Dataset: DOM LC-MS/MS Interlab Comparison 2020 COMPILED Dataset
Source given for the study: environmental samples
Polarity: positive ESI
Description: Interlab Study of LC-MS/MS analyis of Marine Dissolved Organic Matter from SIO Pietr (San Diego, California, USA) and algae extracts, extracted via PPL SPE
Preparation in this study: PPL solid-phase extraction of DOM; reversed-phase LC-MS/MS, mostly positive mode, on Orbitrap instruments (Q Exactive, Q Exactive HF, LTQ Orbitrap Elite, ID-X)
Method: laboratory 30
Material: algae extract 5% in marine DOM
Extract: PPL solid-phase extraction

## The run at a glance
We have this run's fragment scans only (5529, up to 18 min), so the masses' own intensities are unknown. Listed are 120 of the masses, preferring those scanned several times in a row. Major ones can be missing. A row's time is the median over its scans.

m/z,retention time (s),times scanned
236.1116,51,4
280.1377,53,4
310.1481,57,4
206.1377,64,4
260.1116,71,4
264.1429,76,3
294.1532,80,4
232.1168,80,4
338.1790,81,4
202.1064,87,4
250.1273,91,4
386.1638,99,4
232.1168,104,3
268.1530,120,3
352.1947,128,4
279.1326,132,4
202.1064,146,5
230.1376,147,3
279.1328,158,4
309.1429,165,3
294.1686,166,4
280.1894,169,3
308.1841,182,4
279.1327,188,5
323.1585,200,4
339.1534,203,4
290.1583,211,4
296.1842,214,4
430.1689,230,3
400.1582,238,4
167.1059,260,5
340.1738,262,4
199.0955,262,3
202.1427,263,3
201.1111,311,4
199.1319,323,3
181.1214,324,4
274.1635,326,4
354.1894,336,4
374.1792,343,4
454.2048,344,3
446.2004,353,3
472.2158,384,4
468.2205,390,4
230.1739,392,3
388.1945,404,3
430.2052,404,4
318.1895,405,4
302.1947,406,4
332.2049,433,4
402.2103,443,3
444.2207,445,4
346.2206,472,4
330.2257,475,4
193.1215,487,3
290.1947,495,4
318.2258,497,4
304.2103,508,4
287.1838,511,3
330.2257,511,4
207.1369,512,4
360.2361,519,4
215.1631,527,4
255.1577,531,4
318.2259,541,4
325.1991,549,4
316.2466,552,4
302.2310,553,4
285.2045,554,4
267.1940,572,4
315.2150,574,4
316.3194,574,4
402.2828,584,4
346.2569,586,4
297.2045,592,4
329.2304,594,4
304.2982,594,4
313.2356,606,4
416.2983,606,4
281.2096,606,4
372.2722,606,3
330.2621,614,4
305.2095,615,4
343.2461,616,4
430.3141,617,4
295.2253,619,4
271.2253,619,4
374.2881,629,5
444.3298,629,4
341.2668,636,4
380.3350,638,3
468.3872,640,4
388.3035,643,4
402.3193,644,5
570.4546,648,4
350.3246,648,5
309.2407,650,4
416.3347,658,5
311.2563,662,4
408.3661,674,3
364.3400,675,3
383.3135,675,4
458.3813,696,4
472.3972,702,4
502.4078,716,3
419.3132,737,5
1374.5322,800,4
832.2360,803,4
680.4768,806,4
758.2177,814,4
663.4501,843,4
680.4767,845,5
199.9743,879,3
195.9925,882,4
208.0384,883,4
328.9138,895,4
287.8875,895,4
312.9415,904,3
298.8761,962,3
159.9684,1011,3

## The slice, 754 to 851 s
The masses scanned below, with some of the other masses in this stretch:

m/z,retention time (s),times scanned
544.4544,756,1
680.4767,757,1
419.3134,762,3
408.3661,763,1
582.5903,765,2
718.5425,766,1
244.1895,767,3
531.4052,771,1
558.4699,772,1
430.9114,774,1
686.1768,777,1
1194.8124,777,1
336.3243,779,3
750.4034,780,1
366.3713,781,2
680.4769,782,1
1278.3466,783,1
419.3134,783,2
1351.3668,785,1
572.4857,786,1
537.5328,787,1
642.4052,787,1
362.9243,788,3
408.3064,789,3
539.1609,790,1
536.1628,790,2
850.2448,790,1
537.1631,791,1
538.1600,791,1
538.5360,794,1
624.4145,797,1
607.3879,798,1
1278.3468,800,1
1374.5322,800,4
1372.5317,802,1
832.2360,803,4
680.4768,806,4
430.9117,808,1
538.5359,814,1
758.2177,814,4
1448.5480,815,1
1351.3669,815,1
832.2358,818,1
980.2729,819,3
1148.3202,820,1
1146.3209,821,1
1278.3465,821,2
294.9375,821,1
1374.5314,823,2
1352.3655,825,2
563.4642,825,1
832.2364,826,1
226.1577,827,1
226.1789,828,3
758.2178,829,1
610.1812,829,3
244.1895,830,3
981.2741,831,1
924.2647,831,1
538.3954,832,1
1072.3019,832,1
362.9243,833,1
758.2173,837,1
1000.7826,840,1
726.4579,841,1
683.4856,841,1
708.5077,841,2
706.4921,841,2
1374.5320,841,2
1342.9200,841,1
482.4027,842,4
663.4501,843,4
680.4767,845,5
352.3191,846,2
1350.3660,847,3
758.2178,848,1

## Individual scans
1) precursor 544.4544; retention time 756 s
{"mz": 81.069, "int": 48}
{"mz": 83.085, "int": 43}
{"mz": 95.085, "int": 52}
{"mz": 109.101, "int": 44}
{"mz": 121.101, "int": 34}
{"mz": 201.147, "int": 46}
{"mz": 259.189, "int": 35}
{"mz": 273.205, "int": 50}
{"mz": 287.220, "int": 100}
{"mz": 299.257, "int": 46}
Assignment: Ion C31H62NO6+, likely [M+NH4]+ of C31H58O6; structure open. (p = 0.99).
Assigned peaks: 81.069 = C6H9+; 83.085 = C6H11+; 95.085 = C7H11+; 109.101 = C8H13+; 121.101 = C9H13+; 201.147 = C11H21O3+; 259.189 = C14H27O4+; 273.205 = C15H29O4+; 287.220 = C16H31O4+; 299.257 = C18H35O3+

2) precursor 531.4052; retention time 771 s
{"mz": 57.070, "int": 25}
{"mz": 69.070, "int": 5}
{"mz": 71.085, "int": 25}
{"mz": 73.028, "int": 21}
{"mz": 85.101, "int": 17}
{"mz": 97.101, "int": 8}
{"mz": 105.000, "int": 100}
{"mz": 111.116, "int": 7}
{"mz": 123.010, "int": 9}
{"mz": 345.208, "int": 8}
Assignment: C30H58O5S, [M+H]+: CCCCCCCCCCCCOC(=O)CCSCCC(=O)OCCCCCCC(O)CCCCC or an isomer (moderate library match). Branching and double-bond position are not determined by this spectrum. Compound class: Organic acids and derivatives / Carboxylic acids and derivatives.
Assigned peaks: 71.085 = C5H11+; 73.028 = C3H5O2+; 85.101 = C6H13+; 97.101 = C7H13+; 105.000 = C3H5O2S+; 111.116 = C8H15+; 123.010 = C3H7O3S+; 345.208 = C18H33O4S+ (C12H26O lost)

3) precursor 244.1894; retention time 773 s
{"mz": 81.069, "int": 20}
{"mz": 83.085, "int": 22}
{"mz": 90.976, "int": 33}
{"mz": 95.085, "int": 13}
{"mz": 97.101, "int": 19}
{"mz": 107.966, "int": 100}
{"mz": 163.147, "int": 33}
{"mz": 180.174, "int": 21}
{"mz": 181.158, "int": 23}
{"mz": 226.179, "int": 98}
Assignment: Ion C13H26NO3+, likely [M+H]+ of C13H25NO3; structure open. (p = 0.96).
Structure candidates for C13H25NO3 [M+H]+, most likely first: 13-amino-13-oxotridecanoic acid, NC(=O)CCCCCCCCCCCC(=O)O (in silico), p=12%; none of these, p=88%
Assigned peaks: 81.069 = C6H9+ (C7H17NO3 lost); 83.085 = C6H11+ (C7H15NO3 lost); 95.085 = C7H11+ (C6H15NO3 lost); 97.101 = C7H13+ (C6H13NO3 lost); 163.147 = C12H19+; 180.174 = C12H22N+ (CH2O2 + H2O lost); 181.158 = C12H21O+ (CH5NO2 lost); 226.179 = C13H24NO2+ (H2O lost)

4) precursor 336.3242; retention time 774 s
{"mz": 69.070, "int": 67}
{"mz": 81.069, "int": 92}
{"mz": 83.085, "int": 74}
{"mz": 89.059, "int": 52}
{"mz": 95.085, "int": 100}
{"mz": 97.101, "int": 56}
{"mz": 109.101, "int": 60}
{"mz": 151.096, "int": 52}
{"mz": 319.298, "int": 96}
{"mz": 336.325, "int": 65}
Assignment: Ion C22H42NO+, likely [M+H]+ of C22H41NO; structure open. (p = 0.92).
Assigned peaks: 69.070 = C5H9+; 81.069 = C6H9+; 83.085 = C6H11+; 95.085 = C7H11+; 97.101 = C7H13+; 109.101 = C8H13+; 319.298 = C22H39O+ (NH3 lost); 336.325 = C22H42NO+ precursor

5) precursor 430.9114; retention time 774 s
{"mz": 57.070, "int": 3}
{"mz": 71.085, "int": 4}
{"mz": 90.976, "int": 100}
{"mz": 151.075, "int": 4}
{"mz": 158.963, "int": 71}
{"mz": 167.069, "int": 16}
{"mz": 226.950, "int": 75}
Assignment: Reads as salt cluster ion. (p = 0.84)

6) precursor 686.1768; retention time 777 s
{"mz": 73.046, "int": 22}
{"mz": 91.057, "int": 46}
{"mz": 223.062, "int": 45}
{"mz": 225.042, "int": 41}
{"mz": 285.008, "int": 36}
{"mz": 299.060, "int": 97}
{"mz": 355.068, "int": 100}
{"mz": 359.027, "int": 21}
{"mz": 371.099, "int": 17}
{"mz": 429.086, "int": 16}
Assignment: Reads as siloxane background ion. (p = 0.95)

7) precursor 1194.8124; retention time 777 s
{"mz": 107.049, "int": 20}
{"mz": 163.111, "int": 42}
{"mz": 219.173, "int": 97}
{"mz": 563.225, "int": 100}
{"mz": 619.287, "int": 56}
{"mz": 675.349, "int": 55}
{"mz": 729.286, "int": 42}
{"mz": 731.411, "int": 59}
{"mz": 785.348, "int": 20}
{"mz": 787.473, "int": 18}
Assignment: Best ion formula, uncertain: C73H112NO12+. (p = 0.69).
Assigned peaks: 107.049 = C7H7O+; 163.111 = C11H15O+; 219.173 = C15H23O+; 675.349 = C40H51O9+; 729.286 = C41H45O12+; 731.411 = C44H59O9+; 785.348 = C45H53O12+; 787.473 = C48H67O9+

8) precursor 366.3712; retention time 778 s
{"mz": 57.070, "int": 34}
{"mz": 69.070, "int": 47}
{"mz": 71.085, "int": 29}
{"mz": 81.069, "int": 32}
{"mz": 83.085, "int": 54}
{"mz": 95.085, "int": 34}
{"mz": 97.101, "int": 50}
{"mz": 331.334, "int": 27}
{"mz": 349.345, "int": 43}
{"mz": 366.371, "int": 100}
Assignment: Ion C24H48NO+, likely [M+H]+ of C24H47NO; structure open. (p = 0.95). Likely class: Fatty Acyls.
Assigned peaks: 57.070 = C4H9+; 69.070 = C5H9+; 71.085 = C5H11+; 81.069 = C6H9+; 83.085 = C6H11+; 95.085 = C7H11+; 97.101 = C7H13+; 331.334 = C24H43+ (H2O + NH3 lost); 349.345 = C24H45O+ (NH3 lost); 366.371 = C24H48NO+ precursor

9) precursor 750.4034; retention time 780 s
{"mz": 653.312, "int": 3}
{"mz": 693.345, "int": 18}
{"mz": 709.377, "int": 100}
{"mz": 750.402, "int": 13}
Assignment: Formula candidates: C39H60NO13+ 0.14. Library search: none.

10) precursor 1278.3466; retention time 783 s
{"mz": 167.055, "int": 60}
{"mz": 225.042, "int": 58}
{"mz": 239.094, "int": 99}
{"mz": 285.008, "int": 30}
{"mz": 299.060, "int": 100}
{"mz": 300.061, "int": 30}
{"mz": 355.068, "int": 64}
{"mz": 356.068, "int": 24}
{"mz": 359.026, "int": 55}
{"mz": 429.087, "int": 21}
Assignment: Reads as siloxane background ion. (p = 0.95)

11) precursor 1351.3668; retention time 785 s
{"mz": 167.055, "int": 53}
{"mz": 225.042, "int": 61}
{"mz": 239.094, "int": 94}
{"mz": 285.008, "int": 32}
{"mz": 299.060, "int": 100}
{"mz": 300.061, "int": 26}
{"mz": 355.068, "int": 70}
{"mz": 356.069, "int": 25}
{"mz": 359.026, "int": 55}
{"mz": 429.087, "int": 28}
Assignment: Reads as siloxane background ion. (p = 0.95)

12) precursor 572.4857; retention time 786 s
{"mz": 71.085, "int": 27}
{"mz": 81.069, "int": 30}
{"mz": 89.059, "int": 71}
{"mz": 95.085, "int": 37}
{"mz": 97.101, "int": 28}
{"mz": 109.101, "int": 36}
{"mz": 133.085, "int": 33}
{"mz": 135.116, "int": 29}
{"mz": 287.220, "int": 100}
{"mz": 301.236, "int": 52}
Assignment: Best ion formula, uncertain: C33H66NO6+. (p = 0.80).
Assigned peaks: 71.085 = C5H11+; 81.069 = C6H9+; 95.085 = C7H11+; 97.101 = C7H13+; 109.101 = C8H13+; 135.116 = C10H15+; 287.220 = C16H31O4+; 301.236 = C17H33O4+

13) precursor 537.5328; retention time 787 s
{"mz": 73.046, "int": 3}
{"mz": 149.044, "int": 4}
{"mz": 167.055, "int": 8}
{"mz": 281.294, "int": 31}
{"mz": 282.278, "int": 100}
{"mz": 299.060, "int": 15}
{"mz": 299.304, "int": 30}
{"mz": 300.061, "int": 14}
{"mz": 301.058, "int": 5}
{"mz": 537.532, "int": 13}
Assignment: Ion C34H69N2O2+, likely [M+H]+ of C34H68N2O2; structure open. A better scan would help confirm this. (p = 0.77).
Structure candidates for C34H68N2O2 [M+H]+, most likely first: N-[2-(hexadecanoylamino)ethyl]hexadecanamide, CCCCCCCCCCCCCCCC(=O)NCCNC(=O)CCCCCCCCCCCCCCC, p=34%; none of these, p=66%
Assigned peaks: 281.294 = C18H37N2+; 282.278 = C18H36NO+; 299.304 = C18H39N2O+; 537.532 = C34H69N2O2+ precursor

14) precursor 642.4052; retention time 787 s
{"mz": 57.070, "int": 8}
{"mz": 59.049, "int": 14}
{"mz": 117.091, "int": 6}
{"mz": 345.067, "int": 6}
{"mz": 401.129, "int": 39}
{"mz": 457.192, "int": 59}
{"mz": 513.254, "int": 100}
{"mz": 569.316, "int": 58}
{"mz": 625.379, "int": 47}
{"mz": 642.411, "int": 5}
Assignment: Precursor loses NH3 to 625.379. Low-mass fragments fit 117.091 C6H13O2+, 59.049 C3H7O+, 57.070 C4H9+. Formula candidates: C34H57N3NaO7+ 0.33. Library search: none.

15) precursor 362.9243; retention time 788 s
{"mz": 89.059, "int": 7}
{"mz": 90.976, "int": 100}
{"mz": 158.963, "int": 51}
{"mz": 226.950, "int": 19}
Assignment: Reads as salt cluster ion. (p = 0.94)

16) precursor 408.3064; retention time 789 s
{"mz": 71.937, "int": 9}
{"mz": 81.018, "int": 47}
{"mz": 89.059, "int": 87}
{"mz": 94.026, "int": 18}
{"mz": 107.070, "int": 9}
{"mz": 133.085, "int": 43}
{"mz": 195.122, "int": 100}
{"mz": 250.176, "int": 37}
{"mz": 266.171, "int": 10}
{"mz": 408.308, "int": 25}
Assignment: Best ion formula, uncertain: C22H43NNaO4+. (p = 0.67).
Assigned peaks: 94.026 = C3H5NNaO+; 107.070 = C4H11O3+; 250.176 = C13H25NNaO2+ (C9H18O2 lost); 266.171 = C13H25NNaO3+ (C9H18O lost); 408.308 = C22H43NNaO4+ precursor

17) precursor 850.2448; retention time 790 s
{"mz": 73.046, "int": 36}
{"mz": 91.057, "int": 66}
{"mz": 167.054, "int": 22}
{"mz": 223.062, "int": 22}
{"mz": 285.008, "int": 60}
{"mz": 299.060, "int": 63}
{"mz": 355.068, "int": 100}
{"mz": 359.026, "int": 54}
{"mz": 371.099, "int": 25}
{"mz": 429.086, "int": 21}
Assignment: Reads as siloxane background ion. (p = 0.95)

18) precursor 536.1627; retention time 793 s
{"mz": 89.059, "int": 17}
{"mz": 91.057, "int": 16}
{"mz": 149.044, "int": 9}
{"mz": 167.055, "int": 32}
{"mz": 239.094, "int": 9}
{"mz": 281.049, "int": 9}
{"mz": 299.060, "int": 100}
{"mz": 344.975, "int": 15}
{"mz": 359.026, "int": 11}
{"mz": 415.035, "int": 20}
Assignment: Reads as siloxane background ion. (p = 0.95)

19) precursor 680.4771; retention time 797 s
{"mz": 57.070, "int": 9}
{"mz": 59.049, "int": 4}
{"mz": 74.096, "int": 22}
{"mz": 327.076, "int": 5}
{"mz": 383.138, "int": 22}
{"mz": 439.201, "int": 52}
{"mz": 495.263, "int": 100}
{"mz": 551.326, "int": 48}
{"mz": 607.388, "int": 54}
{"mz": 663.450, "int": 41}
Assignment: Ion formula C42H67NO4P+; adduct and structure open. (p = 0.94). Likely class: Organic phosphoric acids and derivatives.
Assigned peaks: 57.070 = C4H9+; 327.076 = C18H16O4P+; 383.138 = C22H24O4P+; 439.201 = C26H32O4P+; 495.263 = C30H40O4P+ (C12H27N lost); 551.326 = C34H48O4P+ (C8H19N lost); 607.388 = C38H56O4P+ (C4H11N lost); 663.450 = C42H64O4P+ (NH3 lost)

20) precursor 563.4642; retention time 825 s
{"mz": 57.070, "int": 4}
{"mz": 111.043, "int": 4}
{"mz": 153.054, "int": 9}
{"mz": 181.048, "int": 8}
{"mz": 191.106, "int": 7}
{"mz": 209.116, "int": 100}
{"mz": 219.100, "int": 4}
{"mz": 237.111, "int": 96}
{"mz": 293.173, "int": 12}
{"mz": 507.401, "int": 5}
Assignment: Ion C35H63O5+, likely [M+H]+ of C35H62O5; structure open. (p = 0.97).
Assigned peaks: 57.070 = C4H9+; 111.043 = C6H7O2+; 153.054 = C8H9O3+; 181.048 = C9H9O4+; 191.106 = C12H15O2+; 209.116 = C12H17O3+; 237.111 = C13H17O4+; 293.173 = C17H25O4+; 507.401 = C31H55O5+ (C4H8 lost)

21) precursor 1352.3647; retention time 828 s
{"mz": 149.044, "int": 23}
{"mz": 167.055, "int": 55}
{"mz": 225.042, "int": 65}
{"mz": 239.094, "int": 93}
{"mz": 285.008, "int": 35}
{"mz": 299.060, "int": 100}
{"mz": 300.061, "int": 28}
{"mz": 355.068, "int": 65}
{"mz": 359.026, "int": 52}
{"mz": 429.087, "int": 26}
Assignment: Reads as siloxane background ion. (p = 0.95)

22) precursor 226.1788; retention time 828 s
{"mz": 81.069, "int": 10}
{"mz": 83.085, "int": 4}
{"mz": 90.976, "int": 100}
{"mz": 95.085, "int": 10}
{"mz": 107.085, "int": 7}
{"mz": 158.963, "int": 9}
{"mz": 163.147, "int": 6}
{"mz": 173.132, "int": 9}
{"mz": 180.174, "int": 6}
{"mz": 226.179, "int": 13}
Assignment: Best ion formula, uncertain: C13H24NO2+. Much of the strong signal is not assigned to this ion.

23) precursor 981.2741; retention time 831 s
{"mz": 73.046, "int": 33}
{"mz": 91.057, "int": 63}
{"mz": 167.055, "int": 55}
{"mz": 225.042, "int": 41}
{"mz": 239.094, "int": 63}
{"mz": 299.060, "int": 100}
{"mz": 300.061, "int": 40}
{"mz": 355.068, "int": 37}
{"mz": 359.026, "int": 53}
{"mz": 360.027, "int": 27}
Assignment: Reads as siloxane background ion. (p = 0.95)

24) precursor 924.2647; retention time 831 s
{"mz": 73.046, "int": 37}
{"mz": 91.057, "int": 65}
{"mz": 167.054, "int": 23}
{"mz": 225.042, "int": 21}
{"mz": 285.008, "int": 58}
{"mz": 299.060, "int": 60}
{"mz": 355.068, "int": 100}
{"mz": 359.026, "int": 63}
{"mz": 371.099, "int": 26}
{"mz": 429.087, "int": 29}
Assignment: Reads as siloxane background ion. (p = 0.95)

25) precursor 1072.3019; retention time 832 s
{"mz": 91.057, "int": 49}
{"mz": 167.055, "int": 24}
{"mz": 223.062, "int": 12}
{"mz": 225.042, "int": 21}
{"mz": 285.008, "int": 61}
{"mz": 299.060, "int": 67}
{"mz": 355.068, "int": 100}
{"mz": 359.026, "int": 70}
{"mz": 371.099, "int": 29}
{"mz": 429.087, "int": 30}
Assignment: Reads as siloxane background ion. (p = 0.95)

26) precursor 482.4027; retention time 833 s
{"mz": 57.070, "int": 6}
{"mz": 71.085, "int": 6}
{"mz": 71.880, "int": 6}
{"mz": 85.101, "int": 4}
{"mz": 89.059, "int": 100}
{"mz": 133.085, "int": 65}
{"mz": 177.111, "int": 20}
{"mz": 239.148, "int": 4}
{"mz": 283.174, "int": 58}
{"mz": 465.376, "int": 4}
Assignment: Ion C25H56NO7+, likely [M+NH4]+ of C25H52O7; structure open. (p = 0.92). Likely class: Organooxygen compounds.
Structure candidates for C25H52O7 [M+NH4]+, most likely first: CCCCCCCCCCCCCOCCOCCOCCOCCOCCOCCO, p=28%; CCCCCCCCCCCC(C)OCCOCCOCCOCCOCCOCCO (in silico), p=6%; none of these, p=66%
Assigned peaks: 57.070 = C4H9+; 71.085 = C5H11+; 239.148 = C10H23O6+; 283.174 = C12H27O7+ (C13H29N lost); 465.376 = C25H53O7+ (NH3 lost)

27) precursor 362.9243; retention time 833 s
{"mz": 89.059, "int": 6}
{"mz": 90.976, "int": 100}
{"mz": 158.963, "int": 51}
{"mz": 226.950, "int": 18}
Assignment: Reads as salt cluster ion. (p = 0.94)

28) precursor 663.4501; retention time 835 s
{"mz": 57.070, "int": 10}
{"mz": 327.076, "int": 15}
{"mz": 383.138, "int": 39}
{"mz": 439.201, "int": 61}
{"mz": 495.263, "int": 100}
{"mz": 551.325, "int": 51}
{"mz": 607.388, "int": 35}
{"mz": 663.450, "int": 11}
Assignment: [M+H]+ of Tris(2,4-di-tert-butylphenyl)phosphate (C42H63O4P); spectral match. CC(C)(C)c1ccc(OP(=O)(Oc2ccc(C(C)(C)C)cc2C(C)(C)C)Oc2ccc(C(C)(C)C)cc2C(C)(C)C)c(C(C)(C)C)c1.
Assigned peaks: 383.138 = C22H24O4P+; 439.201 = C26H32O4P+; 495.263 = C30H40O4P+ (C12H24 lost); 551.325 = C34H48O4P+ (C8H16 lost); 607.388 = C38H56O4P+ (C4H8 lost); 663.450 = C42H64O4P+ precursor

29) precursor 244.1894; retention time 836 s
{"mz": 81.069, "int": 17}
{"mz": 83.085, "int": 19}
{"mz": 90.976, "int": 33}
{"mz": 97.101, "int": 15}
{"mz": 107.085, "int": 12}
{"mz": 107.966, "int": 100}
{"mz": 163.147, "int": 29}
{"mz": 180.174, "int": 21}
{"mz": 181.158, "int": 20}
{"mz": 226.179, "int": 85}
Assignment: Ion C13H26NO3+, likely [M+H]+ of C13H25NO3; structure open. (p = 0.96).
Structure candidates for C13H25NO3 [M+H]+, most likely first: 13-amino-13-oxotridecanoic acid, NC(=O)CCCCCCCCCCCC(=O)O (in silico), p=12%; none of these, p=88%
Assigned peaks: 81.069 = C6H9+ (C7H17NO3 lost); 83.085 = C6H11+ (C7H15NO3 lost); 97.101 = C7H13+ (C6H13NO3 lost); 107.085 = C8H11+; 163.147 = C12H19+; 180.174 = C12H22N+ (CH2O2 + H2O lost); 181.158 = C12H21O+ (CH5NO2 lost); 226.179 = C13H24NO2+ (H2O lost)

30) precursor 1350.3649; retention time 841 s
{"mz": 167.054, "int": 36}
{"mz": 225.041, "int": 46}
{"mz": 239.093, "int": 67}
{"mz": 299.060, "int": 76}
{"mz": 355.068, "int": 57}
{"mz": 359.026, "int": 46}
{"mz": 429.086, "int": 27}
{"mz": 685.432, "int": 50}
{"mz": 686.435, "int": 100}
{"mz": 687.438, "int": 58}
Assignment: Reads as siloxane background ion. A better scan would help confirm this. (p = 0.93)

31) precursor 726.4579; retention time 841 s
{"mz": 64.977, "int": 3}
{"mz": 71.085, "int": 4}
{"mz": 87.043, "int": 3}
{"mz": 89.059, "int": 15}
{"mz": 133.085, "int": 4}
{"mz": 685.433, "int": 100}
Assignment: Low-mass fragments fit 89.059 C4H9O2+. Formula candidates: C35H68NO14+ 0.27. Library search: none.

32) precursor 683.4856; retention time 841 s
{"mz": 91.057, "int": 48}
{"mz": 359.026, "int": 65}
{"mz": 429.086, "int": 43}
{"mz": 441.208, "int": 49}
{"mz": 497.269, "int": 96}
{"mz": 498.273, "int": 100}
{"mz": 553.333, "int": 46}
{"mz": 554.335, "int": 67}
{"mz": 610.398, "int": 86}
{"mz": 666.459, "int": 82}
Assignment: Precursor loses NH3 to 666.459. Formula: undetermined. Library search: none.

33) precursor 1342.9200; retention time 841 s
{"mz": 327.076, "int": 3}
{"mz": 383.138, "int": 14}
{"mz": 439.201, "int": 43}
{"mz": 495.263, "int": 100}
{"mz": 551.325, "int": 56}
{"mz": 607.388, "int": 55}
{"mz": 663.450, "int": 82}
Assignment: Elutes with scan 28, and together they fit one molecule, C42H63O4P, as [M+H]+ there and [2M+NH4]+ here. The ion is then C84H130NO8P2+.

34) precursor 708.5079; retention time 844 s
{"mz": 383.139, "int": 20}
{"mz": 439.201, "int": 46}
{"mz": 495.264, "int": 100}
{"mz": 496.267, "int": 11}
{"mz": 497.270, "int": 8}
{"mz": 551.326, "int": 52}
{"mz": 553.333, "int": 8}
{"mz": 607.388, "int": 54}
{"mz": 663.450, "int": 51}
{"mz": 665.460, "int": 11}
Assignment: Precursor loses C2H7N to 663.450. Formula candidates: C44H71NO4P+ 0.16. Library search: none.

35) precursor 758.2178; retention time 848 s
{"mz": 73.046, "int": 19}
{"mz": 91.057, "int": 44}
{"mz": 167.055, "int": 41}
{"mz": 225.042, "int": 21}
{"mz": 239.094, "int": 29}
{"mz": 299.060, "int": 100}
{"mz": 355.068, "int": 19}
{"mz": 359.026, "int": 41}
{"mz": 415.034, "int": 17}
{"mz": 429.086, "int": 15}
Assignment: Reads as siloxane background ion. (p = 0.95)

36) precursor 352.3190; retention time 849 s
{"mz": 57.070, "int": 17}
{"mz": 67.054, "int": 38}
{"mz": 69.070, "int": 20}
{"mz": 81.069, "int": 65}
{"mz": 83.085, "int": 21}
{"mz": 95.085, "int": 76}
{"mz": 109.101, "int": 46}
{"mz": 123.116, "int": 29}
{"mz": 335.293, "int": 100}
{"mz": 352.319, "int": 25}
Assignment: A weak lead: FA 22:3, C22H38O2, [M+NH4]+. (p = 0.51).
Assigned peaks: 57.070 = C4H9+; 67.054 = C5H7+; 69.070 = C5H9+; 81.069 = C6H9+; 83.085 = C6H11+; 95.085 = C7H11+; 109.101 = C8H13+; 123.116 = C9H15+; 335.293 = C22H39O2+ (NH3 lost); 352.319 = C22H42NO2+ precursor

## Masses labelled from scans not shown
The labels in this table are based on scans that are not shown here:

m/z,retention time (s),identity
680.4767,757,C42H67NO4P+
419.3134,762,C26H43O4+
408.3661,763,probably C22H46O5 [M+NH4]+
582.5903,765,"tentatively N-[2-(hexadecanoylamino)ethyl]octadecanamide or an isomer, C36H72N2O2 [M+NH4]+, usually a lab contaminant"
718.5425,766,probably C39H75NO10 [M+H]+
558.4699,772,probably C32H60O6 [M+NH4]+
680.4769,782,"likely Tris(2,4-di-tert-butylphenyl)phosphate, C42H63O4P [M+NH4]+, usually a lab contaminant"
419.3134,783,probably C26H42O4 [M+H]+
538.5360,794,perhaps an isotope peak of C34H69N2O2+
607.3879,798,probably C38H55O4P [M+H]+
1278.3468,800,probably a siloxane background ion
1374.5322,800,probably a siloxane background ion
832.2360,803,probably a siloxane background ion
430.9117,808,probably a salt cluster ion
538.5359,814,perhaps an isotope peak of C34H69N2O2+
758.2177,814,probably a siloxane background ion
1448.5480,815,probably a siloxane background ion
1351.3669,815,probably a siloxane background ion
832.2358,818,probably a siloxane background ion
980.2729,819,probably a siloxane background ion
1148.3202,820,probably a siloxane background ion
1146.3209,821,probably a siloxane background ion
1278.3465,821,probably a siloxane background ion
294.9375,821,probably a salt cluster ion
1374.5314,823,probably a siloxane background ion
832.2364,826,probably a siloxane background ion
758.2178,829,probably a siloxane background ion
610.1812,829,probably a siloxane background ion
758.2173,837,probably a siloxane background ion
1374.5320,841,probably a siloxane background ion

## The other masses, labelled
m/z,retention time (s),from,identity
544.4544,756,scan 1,probably C31H58O6 [M+NH4]+
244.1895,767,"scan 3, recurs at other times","probably C13H25NO3 [M+H]+ (perhaps background, or a peak's tail)"
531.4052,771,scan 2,"tentatively CCCCCCCCCCCCOC(=O)CCSCCC(=O)OCCCCCCC(O)CCCCC or an isomer, C30H58O5S [M+H]+, usually a lab contaminant"
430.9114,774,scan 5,probably a salt cluster ion
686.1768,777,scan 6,probably a siloxane background ion
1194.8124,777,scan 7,tentatively C73H112NO12+
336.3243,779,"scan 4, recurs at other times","probably C22H41NO [M+H]+ (perhaps background, or a peak's tail)"
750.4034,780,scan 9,unlabelled
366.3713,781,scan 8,probably C24H47NO [M+H]+
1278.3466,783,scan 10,probably a siloxane background ion
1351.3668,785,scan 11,probably a siloxane background ion
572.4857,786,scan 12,tentatively C33H66NO6+
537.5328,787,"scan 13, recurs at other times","probably C34H68N2O2 [M+H]+ (perhaps background, or a peak's tail)"
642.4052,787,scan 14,unlabelled
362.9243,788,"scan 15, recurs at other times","probably a salt cluster ion (perhaps background, or a peak's tail)"
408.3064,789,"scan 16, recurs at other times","tentatively C22H43NNaO4+ (perhaps background, or a peak's tail)"
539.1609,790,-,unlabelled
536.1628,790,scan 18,probably a siloxane background ion
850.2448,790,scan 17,probably a siloxane background ion
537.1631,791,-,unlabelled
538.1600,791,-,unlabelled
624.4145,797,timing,probably [M+NH4]+ of the molecule that gives 607.3879 (C38H55O4P)
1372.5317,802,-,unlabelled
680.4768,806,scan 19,C42H67NO4P+
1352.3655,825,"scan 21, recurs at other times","probably a siloxane background ion (perhaps background, or a peak's tail)"
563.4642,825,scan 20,probably C35H62O5 [M+H]+
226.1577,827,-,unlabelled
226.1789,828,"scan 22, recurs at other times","tentatively C13H24NO2+ (the spectrum may be mixed) (perhaps background, or a peak's tail)"
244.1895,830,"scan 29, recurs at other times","probably C13H25NO3 [M+H]+ (perhaps background, or a peak's tail)"
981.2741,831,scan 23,probably a siloxane background ion
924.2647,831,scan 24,probably a siloxane background ion
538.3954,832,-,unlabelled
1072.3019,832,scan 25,probably a siloxane background ion
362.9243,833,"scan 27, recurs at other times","probably a salt cluster ion (perhaps background, or a peak's tail)"
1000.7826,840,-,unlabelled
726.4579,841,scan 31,unlabelled
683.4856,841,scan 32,unlabelled
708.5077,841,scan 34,unlabelled
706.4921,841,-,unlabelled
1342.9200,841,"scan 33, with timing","probably [2M+NH4]+ of the molecule that gives 663.4501 (putatively Tris(2,4-di-tert-butylphenyl)phosphate), usually a lab contaminant"
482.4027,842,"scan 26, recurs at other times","probably C25H52O7 [M+NH4]+ (perhaps background, or a peak's tail)"
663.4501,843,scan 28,"putatively Tris(2,4-di-tert-butylphenyl)phosphate, C42H63O4P [M+H]+, usually a lab contaminant"
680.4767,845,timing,"probably [M+NH4]+ of the molecule that gives 663.4501 (putatively Tris(2,4-di-tert-butylphenyl)phosphate), usually a lab contaminant"
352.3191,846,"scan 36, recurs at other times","tentatively FA 22:3, C22H38O2 [M+NH4]+ (perhaps background, or a peak's tail)"
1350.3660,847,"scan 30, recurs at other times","probably a siloxane background ion (perhaps background, or a peak's tail)"
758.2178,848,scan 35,probably a siloxane background ion

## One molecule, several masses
- At 798 s, 2 masses probably come from one molecule, C38H55O4P: 607.3879 [M+H]+ and 624.4145 [M+NH4]+.
- At 843 s, 3 masses probably come from one molecule, putatively Tris(2,4-di-tert-butylphenyl)phosphate (C42H63O4P), usually a lab contaminant: 663.4501 [M+H]+, 680.4767 [M+NH4]+ and 1342.9200 [2M+NH4]+.